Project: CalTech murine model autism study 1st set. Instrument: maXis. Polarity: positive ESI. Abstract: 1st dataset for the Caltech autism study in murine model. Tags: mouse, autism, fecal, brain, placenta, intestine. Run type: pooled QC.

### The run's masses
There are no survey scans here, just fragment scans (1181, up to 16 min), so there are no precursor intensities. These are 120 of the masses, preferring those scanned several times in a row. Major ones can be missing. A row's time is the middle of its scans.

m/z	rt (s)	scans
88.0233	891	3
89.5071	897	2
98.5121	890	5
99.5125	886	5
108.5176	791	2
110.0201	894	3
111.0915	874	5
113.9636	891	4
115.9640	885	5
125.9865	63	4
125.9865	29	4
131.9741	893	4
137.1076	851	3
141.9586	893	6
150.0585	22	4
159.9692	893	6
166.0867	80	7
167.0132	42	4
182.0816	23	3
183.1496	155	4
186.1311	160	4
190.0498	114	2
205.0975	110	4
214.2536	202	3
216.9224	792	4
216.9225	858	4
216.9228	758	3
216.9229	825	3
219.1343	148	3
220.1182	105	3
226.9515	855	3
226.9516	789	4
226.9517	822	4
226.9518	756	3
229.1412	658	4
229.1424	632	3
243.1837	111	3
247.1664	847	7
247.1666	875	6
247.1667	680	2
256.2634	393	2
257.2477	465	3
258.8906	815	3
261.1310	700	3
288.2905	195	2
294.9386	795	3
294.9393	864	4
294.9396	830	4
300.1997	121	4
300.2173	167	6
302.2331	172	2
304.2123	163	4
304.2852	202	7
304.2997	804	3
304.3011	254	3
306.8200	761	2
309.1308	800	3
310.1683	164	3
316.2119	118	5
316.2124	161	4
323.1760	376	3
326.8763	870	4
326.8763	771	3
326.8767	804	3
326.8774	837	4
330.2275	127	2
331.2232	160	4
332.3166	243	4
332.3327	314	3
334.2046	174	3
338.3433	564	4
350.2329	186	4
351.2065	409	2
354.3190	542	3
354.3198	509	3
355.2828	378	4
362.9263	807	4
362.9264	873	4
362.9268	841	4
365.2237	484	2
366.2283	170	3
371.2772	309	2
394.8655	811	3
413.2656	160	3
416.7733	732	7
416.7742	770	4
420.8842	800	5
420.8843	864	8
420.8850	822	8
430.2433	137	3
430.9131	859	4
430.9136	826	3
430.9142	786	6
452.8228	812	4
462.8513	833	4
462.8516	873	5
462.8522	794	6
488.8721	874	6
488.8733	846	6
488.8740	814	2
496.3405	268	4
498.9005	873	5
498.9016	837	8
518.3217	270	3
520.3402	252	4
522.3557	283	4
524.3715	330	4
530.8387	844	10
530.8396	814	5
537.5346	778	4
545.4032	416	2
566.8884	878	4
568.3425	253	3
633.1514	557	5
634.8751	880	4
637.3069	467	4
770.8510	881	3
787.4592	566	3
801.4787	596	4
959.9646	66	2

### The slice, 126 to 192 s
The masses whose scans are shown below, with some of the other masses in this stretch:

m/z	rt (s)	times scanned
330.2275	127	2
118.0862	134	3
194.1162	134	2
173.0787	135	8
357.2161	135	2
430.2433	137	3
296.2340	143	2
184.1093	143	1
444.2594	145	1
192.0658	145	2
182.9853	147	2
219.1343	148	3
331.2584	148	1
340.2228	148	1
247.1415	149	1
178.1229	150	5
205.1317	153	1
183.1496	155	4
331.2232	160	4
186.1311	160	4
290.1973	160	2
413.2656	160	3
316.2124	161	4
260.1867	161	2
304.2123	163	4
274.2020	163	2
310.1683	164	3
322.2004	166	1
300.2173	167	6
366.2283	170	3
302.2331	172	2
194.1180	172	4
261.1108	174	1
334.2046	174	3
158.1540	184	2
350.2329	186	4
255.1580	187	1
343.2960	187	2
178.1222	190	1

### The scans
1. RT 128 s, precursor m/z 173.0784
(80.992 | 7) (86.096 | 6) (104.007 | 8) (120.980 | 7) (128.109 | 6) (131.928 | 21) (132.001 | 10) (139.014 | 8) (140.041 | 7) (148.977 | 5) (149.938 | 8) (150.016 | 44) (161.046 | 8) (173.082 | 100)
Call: No confident match or formula.

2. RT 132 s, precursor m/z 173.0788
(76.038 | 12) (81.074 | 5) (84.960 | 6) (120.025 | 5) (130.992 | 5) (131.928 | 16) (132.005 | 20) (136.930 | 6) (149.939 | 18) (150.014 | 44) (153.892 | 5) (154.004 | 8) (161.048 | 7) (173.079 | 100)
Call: Ion formula probably C6H14NaO4+. This ion alone may not settle the call. Much of the strong signal is not assigned to this ion.

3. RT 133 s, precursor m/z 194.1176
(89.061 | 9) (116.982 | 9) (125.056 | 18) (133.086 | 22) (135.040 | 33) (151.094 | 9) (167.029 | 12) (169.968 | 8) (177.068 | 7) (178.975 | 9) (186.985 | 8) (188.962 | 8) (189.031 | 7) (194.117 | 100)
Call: Ion formula probably C11H16NO2+.

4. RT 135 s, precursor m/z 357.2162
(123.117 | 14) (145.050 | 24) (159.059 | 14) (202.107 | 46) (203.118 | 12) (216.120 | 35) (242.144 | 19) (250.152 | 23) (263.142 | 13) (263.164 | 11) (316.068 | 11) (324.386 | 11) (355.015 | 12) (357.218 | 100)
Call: Unknown.

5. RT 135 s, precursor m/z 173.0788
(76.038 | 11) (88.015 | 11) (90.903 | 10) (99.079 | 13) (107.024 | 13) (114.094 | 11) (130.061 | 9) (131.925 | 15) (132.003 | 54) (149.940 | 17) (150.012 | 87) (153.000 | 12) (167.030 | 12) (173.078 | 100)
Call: Precursor loses C2H2O3 to 99.079.

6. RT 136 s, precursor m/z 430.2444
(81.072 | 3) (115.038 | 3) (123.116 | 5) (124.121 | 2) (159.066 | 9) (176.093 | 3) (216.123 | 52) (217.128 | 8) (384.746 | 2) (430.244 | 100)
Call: Likely COC(=O)CCC(=O)OCCN1C(C)(C)CC(OC(=O)CCC(=O)OC)CC1(C)C (C21H35NO8, [M+H]+). Estimated probability 0.75.
Annotated peaks: m/z 430.244 C21H36NO8+ precursor | m/z 216.123 C10H18NO4+ | m/z 159.066 C10H9NO+• | m/z 123.116 C9H15+ | m/z 115.038 C5H7O3+ from *C(=O)CCC(=O)OC
Possible structures for C21H35NO8 [M+H]+ (probability): COC(=O)CCC(=O)OCCN1C(C)(C)CC(OC(=O)CCC(=O)OC)CC1(C)C (75%) | other (25%)

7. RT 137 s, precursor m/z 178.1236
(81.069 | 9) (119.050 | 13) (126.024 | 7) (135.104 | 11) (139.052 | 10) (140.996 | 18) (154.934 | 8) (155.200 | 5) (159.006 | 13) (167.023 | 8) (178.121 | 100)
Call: Ion formula probably C11H16NO+. This scan alone may not settle the call.

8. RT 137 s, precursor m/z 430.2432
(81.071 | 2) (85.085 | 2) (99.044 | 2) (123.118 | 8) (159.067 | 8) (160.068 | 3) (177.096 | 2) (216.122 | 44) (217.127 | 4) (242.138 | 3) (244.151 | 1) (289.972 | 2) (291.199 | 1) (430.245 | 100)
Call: Ion formula probably C21H36NO8+. This scan alone may not settle the call. Estimated probability 0.82.
Annotated peaks: m/z 430.245 C21H36NO8+ precursor | m/z 242.138 C12H20NO4+ | m/z 216.122 C10H18NO4+ | m/z 159.067 C10H9NO+• | m/z 99.044 C5H7O2+

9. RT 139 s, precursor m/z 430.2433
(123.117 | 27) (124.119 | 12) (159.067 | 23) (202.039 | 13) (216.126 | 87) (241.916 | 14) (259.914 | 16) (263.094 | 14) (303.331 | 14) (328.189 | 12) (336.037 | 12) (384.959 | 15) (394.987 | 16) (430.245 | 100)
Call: The ion is C21H36NO8+. This scan alone may not settle the call. Much of the strong signal is not assigned to this ion.

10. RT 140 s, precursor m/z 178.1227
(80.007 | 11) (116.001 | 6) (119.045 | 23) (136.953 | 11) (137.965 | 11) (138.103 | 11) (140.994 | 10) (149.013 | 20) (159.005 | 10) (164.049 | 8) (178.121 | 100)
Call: Ion formula probably C11H16NO+.

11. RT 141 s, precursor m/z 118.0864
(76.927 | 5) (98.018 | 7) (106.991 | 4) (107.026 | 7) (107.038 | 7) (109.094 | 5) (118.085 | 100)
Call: Ion formula probably C5H12NO2+.

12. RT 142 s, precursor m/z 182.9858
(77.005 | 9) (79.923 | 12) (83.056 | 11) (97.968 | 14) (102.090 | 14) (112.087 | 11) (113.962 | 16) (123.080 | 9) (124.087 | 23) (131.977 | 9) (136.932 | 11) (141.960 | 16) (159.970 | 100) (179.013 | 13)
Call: Reads as inorganic or metal-containing ion. This scan alone may not settle the call. Estimated probability 0.67.

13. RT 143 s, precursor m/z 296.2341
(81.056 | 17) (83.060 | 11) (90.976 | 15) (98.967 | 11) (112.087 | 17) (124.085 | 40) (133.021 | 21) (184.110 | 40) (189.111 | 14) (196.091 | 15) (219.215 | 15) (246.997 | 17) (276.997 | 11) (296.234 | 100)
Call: Unknown.

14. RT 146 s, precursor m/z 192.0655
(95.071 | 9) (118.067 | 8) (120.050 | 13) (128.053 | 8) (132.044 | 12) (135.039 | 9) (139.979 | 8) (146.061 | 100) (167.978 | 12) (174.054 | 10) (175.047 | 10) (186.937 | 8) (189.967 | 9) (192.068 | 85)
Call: Precursor loses CH2O2 to 146.061, C2H4O2 to 132.044. Candidate ion formulas, none certain: C10H10NO3+, score 0.91. Top candidate: [M+H]+ of C10H9NO3. Assuming C10H10NO3+: assigned ions: 174.054 C10H8NO2+, 146.061 C9H8NO+, 132.044 C8H6NO+. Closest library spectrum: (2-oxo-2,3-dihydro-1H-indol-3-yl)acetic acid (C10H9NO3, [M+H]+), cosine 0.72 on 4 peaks; too weak to name it.

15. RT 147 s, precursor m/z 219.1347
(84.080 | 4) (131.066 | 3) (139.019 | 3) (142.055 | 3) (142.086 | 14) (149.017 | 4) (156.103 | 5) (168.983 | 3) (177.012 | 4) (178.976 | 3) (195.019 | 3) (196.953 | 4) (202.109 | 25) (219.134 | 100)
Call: Ion formula probably C9H19N2O4+.

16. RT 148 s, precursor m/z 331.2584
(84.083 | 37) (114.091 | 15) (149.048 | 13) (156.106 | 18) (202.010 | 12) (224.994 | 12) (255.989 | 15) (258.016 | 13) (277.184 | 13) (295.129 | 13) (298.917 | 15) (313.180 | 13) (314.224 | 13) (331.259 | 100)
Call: The ion is C17H35N2O4+. This scan alone may not settle the call. Much of the strong signal is not assigned to this ion.

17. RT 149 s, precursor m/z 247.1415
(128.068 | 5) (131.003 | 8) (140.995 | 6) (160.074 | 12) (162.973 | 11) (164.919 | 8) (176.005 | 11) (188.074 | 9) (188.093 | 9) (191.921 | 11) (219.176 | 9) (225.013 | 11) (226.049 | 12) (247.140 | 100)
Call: Ion formula probably C9H19N4O4+. This scan alone may not settle the call.

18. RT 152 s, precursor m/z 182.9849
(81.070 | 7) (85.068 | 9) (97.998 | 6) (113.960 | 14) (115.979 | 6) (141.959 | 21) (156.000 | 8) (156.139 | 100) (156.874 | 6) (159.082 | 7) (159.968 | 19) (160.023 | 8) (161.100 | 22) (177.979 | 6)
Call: Reads as inorganic or metal-containing ion. This scan alone may not settle the call. Estimated probability 0.78.

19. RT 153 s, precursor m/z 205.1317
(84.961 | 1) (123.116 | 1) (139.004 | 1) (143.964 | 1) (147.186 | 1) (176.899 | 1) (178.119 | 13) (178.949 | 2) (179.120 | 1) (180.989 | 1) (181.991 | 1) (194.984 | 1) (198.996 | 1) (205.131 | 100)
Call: Likely formula C10H18N2O ([M+Na]+, ion C10H18N2NaO+). This ion alone may not settle the call. Estimated probability 0.92.
Annotated peaks: m/z 205.131 C10H18N2NaO+ precursor | m/z 178.119 C9H17NNaO+ | m/z 123.116 C9H15+

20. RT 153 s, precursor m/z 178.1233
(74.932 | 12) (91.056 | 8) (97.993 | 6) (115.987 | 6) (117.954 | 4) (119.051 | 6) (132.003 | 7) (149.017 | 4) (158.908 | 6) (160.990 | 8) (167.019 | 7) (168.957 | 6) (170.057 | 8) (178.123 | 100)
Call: Ion formula probably C11H16NO+. This scan alone may not settle the call.

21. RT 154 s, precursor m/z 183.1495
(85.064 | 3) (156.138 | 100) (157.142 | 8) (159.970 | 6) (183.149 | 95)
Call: Appears at about the same time as scan 19, and the two masses fit one molecule, C10H18N2O, as [M+Na]+ there and [M+H]+ here. That would make the ion C10H19N2O+.
Annotated peaks: m/z 183.149 C10H19N2O+ precursor | m/z 156.138 C9H18NO+

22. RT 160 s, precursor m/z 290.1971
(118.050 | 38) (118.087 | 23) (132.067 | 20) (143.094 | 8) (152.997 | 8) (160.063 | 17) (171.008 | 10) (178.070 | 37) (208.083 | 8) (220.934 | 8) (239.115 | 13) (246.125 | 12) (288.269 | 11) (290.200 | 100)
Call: Unknown.

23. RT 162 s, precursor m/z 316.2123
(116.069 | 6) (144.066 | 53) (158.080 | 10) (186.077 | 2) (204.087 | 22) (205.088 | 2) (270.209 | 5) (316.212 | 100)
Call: Likely formula C16H29NO5 ([M+H]+, ion C16H30NO5+). Estimated probability 0.98.
Annotated peaks: m/z 316.212 C16H30NO5+ precursor | m/z 204.087 C8H14NO5+ | m/z 158.080 C7H12NO3+ | m/z 144.066 C6H10NO3+ | m/z 116.069 C5H10NO2+

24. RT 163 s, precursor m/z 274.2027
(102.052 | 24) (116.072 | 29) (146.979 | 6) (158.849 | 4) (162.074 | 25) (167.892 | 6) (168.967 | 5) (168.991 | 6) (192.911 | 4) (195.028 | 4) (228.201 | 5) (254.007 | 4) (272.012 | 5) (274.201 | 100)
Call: The ion is C14H28NO4+. This scan alone may not settle the call.

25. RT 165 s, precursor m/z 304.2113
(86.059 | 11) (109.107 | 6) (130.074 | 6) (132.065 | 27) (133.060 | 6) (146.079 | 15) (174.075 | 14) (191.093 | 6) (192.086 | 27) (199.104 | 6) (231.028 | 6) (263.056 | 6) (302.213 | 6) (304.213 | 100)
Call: The ion is C15H30NO5+. This scan alone may not settle the call.

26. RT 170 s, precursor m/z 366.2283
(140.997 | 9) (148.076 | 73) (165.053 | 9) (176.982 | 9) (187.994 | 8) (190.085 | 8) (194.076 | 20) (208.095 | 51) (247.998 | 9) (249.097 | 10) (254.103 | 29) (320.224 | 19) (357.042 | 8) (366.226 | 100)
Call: Ion formula probably C20H32NO5+. Estimated probability 0.82.
Annotated peaks: m/z 366.226 C20H32NO5+ precursor | m/z 208.095 C11H14NO3+ | m/z 190.085 C11H12NO2+ | m/z 148.076 C9H10NO+

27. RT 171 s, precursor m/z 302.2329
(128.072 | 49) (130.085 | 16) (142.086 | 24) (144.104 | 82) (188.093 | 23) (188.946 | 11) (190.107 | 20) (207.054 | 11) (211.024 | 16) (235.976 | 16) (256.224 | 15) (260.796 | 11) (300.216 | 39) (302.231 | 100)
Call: Ion formula probably C16H32NO4+.

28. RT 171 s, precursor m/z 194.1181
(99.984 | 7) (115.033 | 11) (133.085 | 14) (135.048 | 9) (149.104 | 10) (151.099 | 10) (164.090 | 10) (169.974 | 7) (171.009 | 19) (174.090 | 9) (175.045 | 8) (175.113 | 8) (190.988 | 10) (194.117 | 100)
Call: Ion formula probably C11H16NO2+. This scan alone may not settle the call.

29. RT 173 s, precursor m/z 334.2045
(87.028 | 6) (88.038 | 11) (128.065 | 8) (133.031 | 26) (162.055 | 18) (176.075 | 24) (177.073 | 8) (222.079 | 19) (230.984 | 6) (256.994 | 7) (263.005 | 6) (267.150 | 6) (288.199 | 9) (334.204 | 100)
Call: The ion is C16H32NO4S+. This scan alone may not settle the call.

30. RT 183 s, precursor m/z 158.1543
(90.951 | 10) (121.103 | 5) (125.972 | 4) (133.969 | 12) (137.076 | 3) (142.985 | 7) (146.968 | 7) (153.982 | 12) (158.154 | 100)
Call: Ion formula probably C9H20NO+. This scan alone may not settle the call.

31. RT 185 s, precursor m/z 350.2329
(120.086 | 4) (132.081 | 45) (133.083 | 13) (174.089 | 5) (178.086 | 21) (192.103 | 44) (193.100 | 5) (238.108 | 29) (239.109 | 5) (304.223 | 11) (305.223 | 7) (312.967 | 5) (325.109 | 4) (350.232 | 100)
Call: Likely formula C20H31NO4 ([M+H]+, ion C20H32NO4+). Estimated probability 0.90.
Annotated peaks: m/z 350.232 C20H32NO4+ precursor | m/z 238.108 C12H16NO4+ | m/z 192.103 C11H14NO2+ | m/z 178.086 C10H12NO2+ | m/z 132.081 C9H10N+
Possible structures for C20H31NO4 [M+H]+ (probability): CC(C)(C)OC(=O)CCNC(Cc1ccccc1)C(=O)OC(C)(C)C (20%) | other (80%)

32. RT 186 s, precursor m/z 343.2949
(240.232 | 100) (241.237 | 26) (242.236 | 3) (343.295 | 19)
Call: The ion is C19H39N2O3+. Estimated probability 0.98. Likely class: Carboxylic acids and derivatives. This scan alone may not settle the call.
Annotated peaks: m/z 343.295 C19H39N2O3+ precursor | m/z 240.232 C15H30NO+

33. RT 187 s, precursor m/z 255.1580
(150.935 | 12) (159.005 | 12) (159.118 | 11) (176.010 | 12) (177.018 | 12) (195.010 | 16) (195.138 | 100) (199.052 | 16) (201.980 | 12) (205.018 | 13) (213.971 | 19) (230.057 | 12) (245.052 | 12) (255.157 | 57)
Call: Ion formula probably C14H23O4+. This scan alone may not settle the call. Much of the strong signal is not assigned to this ion.

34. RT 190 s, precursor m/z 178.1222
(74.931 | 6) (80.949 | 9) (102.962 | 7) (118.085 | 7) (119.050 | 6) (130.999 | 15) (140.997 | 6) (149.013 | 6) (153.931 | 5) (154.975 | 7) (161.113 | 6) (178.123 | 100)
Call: The ion is C11H16NO+. This scan alone may not settle the call.

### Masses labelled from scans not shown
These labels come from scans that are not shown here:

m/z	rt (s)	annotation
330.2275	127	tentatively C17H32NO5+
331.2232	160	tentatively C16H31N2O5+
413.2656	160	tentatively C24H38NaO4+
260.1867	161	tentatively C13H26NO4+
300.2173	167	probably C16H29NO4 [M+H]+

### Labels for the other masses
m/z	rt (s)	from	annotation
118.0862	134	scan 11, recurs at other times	tentatively C5H12NO2+ (perhaps background, or a peak's tail)
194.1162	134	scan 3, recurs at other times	tentatively C11H16NO2+ (perhaps background, or a peak's tail)
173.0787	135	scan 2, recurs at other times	tentatively C6H14NaO4+ (the spectrum may be mixed) (perhaps background, or a peak's tail)
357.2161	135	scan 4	not assigned
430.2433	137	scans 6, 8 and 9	likely COC(=O)CCC(=O)OCCN1C(C)(C)CC(OC(=O)CCC(=O)OC)CC1(C)C, C21H35NO8 [M+H]+, usually a lab contaminant
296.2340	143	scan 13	not assigned
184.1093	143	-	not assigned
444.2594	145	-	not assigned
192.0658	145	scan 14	not assigned
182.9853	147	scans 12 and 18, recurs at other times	probably an inorganic or metal-containing ion (perhaps background, or a peak's tail)
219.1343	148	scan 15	tentatively C9H19N2O4+
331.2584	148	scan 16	probably C17H35N2O4+ (the spectrum may be mixed)
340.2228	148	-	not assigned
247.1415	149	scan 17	tentatively C9H19N4O4+
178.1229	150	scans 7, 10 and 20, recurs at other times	tentatively C11H16NO+ (perhaps background, or a peak's tail)
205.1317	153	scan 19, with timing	probably [M+Na]+ of the molecule that gives 183.1496 (C10H18N2O)
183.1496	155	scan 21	probably C10H18N2O [M+H]+
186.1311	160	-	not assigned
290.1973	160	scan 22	not assigned
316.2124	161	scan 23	probably C16H29NO5 [M+H]+
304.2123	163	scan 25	probably C15H30NO5+
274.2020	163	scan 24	probably C14H28NO4+
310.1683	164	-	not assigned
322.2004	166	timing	probably [M+Na]+ of the molecule that gives 300.2173 (C16H29NO4)
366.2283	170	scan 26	tentatively C20H32NO5+
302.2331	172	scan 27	tentatively C16H32NO4+
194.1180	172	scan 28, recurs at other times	tentatively C11H16NO2+ (perhaps background, or a peak's tail)
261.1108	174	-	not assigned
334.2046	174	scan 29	probably C16H32NO4S+
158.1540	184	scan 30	tentatively C9H20NO+
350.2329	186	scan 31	probably C20H31NO4 [M+H]+
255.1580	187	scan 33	tentatively C14H23O4+ (the spectrum may be mixed)
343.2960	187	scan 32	probably C19H39N2O3+
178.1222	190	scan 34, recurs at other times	probably C11H16NO+ (perhaps background, or a peak's tail)

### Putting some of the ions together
- At 155 s, 2 masses probably come from one molecule, C10H18N2O: 183.1496 [M+H]+ and 205.1317 [M+Na]+.
- At 167 s, 2 masses probably come from one molecule, C16H29NO4: 300.2173 [M+H]+ and 322.2004 [M+Na]+.